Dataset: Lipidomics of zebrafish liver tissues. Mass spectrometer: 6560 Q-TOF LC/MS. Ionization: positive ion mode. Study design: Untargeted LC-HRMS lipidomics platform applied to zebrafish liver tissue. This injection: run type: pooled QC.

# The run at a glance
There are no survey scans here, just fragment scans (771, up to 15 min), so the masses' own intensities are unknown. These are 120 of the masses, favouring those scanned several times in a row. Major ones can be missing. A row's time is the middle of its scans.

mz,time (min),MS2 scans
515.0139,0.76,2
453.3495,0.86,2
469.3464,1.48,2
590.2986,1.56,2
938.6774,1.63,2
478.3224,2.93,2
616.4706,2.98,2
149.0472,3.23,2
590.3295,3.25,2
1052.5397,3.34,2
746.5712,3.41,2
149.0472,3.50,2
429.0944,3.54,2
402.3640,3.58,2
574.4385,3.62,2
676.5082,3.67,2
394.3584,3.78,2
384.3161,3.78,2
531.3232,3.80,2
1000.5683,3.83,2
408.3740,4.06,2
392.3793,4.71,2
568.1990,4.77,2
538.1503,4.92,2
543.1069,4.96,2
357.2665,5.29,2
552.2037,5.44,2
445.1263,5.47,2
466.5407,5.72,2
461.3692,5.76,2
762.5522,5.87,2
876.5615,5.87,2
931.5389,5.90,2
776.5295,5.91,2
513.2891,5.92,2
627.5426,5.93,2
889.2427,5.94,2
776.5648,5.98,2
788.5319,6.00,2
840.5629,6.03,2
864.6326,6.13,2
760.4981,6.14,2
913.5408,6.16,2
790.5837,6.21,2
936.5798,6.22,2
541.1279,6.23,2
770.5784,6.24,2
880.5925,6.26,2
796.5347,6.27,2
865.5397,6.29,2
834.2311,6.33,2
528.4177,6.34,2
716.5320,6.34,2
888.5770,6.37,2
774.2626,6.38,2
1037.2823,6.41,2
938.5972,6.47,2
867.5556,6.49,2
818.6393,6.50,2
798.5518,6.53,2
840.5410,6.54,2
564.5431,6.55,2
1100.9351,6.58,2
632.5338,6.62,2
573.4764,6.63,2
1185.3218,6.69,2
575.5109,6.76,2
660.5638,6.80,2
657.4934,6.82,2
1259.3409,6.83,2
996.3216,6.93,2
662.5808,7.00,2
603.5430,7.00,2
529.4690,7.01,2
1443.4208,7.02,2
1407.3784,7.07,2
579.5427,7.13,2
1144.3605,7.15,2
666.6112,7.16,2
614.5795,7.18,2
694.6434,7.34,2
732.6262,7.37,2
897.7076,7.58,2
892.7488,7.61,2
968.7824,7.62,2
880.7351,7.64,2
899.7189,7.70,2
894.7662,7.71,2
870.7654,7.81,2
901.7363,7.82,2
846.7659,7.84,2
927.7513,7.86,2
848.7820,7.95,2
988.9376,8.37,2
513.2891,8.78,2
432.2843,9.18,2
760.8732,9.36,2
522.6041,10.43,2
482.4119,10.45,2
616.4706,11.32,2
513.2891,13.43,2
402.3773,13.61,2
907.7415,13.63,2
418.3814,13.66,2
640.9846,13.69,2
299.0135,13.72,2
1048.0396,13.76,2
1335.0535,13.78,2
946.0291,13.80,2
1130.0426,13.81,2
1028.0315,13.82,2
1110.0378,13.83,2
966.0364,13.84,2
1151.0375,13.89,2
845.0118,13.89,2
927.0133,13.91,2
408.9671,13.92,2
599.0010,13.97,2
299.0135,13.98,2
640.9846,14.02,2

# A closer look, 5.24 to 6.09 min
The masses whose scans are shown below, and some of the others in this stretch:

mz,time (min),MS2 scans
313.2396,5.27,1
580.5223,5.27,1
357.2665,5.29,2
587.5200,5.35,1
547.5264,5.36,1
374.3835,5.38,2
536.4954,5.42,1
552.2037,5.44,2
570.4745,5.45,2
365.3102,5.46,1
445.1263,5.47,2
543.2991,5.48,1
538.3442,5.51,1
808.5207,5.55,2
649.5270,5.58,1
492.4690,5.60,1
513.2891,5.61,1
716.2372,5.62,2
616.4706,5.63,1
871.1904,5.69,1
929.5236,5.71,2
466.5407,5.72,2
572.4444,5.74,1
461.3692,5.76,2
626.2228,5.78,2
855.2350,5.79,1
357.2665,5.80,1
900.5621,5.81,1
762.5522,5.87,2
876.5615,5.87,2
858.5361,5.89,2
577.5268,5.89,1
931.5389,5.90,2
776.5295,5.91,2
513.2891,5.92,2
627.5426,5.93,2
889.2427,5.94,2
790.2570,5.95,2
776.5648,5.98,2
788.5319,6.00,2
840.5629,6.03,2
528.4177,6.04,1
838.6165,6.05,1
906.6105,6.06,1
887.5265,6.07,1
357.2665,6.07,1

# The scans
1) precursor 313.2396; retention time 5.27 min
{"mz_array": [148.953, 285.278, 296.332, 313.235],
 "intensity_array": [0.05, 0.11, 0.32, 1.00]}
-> Best ion formula, uncertain: C18H33O4+.

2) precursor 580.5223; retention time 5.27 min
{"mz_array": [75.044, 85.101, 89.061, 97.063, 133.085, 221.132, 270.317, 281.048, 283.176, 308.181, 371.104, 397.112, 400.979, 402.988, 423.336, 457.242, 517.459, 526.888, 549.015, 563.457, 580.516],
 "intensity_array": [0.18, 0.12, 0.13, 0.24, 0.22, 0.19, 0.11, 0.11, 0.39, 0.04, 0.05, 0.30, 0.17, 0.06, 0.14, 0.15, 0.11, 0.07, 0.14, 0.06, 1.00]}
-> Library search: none. No confident formula. By mass alone: 85.101 C6H13+, 75.044 C3H7O2+.

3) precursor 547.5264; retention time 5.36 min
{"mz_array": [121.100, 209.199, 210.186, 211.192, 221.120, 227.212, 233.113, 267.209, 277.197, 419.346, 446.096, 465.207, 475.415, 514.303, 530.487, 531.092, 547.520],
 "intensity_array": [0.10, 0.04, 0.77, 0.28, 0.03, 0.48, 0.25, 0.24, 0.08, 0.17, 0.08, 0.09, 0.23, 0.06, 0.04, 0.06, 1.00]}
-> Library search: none. Candidate ion formulas, none certain: C35H67N2O2+, score 0.26. By mass alone: 121.100 C9H13+.

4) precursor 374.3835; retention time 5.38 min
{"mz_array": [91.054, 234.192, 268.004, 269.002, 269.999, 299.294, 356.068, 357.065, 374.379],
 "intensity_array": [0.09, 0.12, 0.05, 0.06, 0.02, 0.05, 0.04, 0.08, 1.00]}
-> Ion formula C26H48N+; adduct and structure open. This scan alone may not settle the call.

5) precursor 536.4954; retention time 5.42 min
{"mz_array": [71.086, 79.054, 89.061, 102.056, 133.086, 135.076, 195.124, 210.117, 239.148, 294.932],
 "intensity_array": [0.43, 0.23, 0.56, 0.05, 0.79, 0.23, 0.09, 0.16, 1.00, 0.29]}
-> Likely formula C30H62O6 ([M+NH4]+, ion C30H66NO6+).
Annotated peaks: 71.086 = C5H11+; 79.054 = C6H7+; 239.148 = C10H23O6+
Chance of each structure for C30H62O6 [M+NH4]+: CCCCCCCCCCOCCOCCOCCOCCOCCOCCCCCCCCCC (25%); CCCCCCCCCCCCCCCCCCCCOCCOCCOCCOCCOCCO (in silico) (10%); other (65%)

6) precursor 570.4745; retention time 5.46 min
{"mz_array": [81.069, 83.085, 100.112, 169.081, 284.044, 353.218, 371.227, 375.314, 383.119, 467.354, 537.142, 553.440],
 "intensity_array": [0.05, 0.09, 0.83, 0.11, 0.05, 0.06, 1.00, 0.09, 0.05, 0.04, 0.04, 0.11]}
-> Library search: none. No confident formula. By mass alone: 100.112 C6H14N+, 83.085 C6H11+.

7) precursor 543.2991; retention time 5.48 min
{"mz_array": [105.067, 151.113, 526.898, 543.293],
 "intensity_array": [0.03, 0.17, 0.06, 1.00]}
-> Ion formula C29H44NaO8+; adduct and structure open. This ion alone may not settle the call.

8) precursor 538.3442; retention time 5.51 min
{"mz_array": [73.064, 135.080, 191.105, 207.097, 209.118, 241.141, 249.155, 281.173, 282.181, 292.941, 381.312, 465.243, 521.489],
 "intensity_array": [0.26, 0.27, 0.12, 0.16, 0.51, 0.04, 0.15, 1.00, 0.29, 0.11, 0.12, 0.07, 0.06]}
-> Likely formula C29H44O8 ([M+NH4]+, ion C29H48NO8+).
Annotated peaks: 135.080 = C9H11O+; 209.118 = C12H17O3+; 281.173 = C16H25O4+; 282.181 = C16H26O4+•; 381.312 = C27H41O+
Chance of each structure for C29H44O8 [M+NH4]+: COCC(C)OCC(O)COc1ccc(C(C)(C)c2ccc(OCC(O)COC(C)COC)cc2)cc1 (in silico) (20%); other (80%)

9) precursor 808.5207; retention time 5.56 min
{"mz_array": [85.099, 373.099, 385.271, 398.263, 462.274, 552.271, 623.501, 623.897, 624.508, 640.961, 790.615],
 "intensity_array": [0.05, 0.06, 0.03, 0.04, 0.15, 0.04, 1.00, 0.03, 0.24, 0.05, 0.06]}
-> PS 38:6, C44H74NO10P, [M+H]+; phosphatidylserine by its class-specific fragments.

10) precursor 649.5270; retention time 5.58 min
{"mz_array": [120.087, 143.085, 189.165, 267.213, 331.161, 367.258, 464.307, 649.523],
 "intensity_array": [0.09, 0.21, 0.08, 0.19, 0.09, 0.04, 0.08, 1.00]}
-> Best ion formula, uncertain: C39H70NO6+. What was isolated is the M+1 isotope of that ion.

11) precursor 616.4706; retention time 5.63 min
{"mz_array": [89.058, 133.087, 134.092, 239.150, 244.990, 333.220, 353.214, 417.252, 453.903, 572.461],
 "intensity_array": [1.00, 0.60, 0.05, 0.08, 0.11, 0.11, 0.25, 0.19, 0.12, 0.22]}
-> Ion formula C30H66NO11+; adduct and structure open. This scan alone may not settle the call.

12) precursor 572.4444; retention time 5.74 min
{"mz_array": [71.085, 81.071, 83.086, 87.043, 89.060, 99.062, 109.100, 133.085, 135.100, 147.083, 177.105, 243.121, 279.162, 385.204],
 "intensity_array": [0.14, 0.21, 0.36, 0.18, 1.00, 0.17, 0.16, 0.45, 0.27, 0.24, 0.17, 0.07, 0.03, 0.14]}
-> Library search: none. No confident formula. By mass alone: 109.100 C8H13+, 89.060 C4H9O2+, 87.043 C4H7O2+, 83.086 C6H11+, 81.071 C6H9+, 71.085 C5H11+. Commonly read as 89.060 (polyethylene glycol unit), though other structures fit.

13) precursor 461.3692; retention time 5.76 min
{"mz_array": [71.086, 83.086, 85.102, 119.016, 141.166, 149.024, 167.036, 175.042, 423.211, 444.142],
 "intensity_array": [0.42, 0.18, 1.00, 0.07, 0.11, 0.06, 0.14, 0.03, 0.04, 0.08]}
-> Best ion formula, uncertain: C29H49O4+. This scan alone may not settle the call.
Annotated peaks: 71.086 = C5H11+; 83.086 = C6H11+; 85.102 = C6H13+; 149.024 = C8H5O3+
Chance of each structure for C29H48O4 [M+H]+: CC(C)CCCCCCCCCCOC(=O)c1ccccc1C(=O)OCCCCCC(C)C (11%); 1-O-decyl 2-O-undecyl benzene-1,2-dicarboxylate, CCCCCCCCCCCOC(=O)c1ccccc1C(=O)OCCCCCCCCCC (7%); CC(C)CCCCCCCCOC(=O)c1ccccc1C(=O)OCCCCCCCC(C)C (5%); 2-(18-methylicosoxycarbonyl)benzoic acid, CCC(C)CCCCCCCCCCCCCCCCCOC(=O)c1ccccc1C(=O)O (3%); 1-O-decyl 2-O-(9-methyldecyl) benzene-1,2-dicarboxylate, CCCCCCCCCCOC(=O)c1ccccc1C(=O)OCCCCCCCCC(C)C (3%); other (71%)

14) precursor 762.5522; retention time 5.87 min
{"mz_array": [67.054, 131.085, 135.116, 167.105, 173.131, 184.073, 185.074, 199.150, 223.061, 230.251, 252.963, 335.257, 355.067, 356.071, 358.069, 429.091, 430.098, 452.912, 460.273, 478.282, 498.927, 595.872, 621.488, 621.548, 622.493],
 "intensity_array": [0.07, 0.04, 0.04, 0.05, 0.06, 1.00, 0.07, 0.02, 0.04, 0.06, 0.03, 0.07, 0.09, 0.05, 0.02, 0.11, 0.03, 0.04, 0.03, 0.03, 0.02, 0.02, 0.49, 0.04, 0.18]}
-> Level 3: PC O-36:7 | C44H76NO7P | [M+H]+.
Annotated peaks: 67.054 = C5H7+; 131.085 = C10H11+; 135.116 = C10H15+; 173.131 = C13H17+; 184.073 = C5H15NO4P+; 335.257 = C21H35O3+

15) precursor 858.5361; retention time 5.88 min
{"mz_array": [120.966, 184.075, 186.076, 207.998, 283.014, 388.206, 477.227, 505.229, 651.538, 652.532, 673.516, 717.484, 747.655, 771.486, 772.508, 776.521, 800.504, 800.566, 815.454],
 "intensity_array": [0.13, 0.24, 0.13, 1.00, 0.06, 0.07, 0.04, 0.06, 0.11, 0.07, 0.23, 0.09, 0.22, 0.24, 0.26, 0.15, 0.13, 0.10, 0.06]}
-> Likely formula C46H78NO10P ([M+Na]+, ion C46H78NNaO10P+). This scan alone may not settle the call.
Annotated peaks: 184.075 = C12H10NO+; 186.076 = C8H12NO4+; 207.998 = C3H8NNaO6P+

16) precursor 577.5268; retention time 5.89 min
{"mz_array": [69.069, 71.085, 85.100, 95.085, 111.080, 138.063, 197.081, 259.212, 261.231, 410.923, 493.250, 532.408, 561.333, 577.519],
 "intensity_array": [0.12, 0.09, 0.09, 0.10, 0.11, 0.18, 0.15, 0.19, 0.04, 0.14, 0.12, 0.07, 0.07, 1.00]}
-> Best ion formula, uncertain: C37H69O4+. This scan alone may not settle the call.

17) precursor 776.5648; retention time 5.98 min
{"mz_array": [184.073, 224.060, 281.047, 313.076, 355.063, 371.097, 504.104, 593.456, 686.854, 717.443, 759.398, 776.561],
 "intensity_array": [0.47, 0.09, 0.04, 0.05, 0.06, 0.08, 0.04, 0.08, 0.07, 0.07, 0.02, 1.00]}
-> Best ion formula, uncertain: C45H79NO7P+.
Annotated peaks: 184.073 = C5H15NO4P+; 224.060 = C11H13O3P+•; 776.561 = precursor

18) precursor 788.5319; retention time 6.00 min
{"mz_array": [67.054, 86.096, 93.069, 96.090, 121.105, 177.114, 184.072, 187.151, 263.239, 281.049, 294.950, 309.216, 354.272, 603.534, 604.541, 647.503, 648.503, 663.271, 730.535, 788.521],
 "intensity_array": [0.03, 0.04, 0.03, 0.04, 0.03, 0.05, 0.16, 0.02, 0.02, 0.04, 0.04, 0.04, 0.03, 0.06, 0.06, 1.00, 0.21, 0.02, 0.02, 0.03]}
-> PE 40:8, C45H74NO8P, [M+H]+; phosphatidylethanolamine by its class-specific fragments. Sum composition; the individual chains are not resolved.
Annotated peaks: 603.534 = C39H71O4+; 647.503 = C43H67O4+; 788.521 = precursor

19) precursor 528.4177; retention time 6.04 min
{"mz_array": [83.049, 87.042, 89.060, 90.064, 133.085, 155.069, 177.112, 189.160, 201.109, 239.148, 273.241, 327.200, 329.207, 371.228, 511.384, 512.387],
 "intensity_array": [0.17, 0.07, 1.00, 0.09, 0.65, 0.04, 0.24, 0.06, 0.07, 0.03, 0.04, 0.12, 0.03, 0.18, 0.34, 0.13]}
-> [M+NH4]+ of C26H54O9; a weak lead is CCCCCCCCCCOCCOCCOCCOCCOCCOCCOCCOCCO or something close to it.
Annotated peaks: 83.049 = C5H7O+; 89.060 = C4H9O2+; 133.085 = C6H13O3+; 177.112 = C8H17O4+; 327.200 = C14H31O8+; 371.228 = C16H35O9+; 511.384 = C26H55O9+

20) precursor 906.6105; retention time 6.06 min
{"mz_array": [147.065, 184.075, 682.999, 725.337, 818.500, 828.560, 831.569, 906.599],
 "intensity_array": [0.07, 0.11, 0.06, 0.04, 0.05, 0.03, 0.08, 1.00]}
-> Best ion formula, uncertain: C47H89NO13P+. This ion alone may not settle the call.

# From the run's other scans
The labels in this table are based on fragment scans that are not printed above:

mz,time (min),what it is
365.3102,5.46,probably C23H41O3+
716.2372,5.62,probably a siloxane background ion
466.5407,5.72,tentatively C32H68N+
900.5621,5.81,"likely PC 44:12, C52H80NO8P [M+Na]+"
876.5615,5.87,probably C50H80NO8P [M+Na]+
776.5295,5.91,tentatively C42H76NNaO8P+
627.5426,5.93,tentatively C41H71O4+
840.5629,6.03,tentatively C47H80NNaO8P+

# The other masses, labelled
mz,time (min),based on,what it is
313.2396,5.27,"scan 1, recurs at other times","tentatively C18H33O4+ (perhaps background, or a peak's tail)"
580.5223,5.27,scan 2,unknown
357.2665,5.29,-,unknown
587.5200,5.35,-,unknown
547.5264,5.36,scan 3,unknown
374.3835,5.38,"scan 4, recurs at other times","probably C26H48N+ (perhaps background, or a peak's tail)"
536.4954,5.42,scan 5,probably C30H62O6 [M+NH4]+
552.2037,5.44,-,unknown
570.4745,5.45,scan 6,unknown
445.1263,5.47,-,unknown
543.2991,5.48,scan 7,probably C29H44NaO8+
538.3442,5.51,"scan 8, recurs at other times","probably C29H44O8 [M+NH4]+ (perhaps background, or a peak's tail)"
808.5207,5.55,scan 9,"PS 38:6, C44H74NO10P [M+H]+"
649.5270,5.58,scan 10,perhaps an isotope peak of C39H70NO6+
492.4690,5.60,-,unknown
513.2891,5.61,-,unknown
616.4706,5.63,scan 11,probably C30H66NO11+
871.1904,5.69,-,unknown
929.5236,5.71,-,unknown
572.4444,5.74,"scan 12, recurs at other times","unknown (perhaps background, or a peak's tail)"
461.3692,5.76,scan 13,tentatively C29H49O4+
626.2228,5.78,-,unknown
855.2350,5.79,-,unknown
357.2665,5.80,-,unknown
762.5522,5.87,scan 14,"PC O-36:7, C44H76NO7P [M+H]+"
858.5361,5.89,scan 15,probably C46H78NO10P [M+Na]+
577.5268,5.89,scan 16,tentatively C37H69O4+
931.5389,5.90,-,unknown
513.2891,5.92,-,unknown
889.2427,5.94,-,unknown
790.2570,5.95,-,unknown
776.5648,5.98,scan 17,tentatively C45H79NO7P+
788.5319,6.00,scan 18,"PE 40:8, C45H74NO8P [M+H]+"
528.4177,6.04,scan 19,"tentatively CCCCCCCCCCOCCOCCOCCOCCOCCOCCOCCOCCO or an isomer, C26H54O9 [M+NH4]+, usually a lab contaminant"
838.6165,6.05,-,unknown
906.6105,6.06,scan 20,tentatively C47H89NO13P+
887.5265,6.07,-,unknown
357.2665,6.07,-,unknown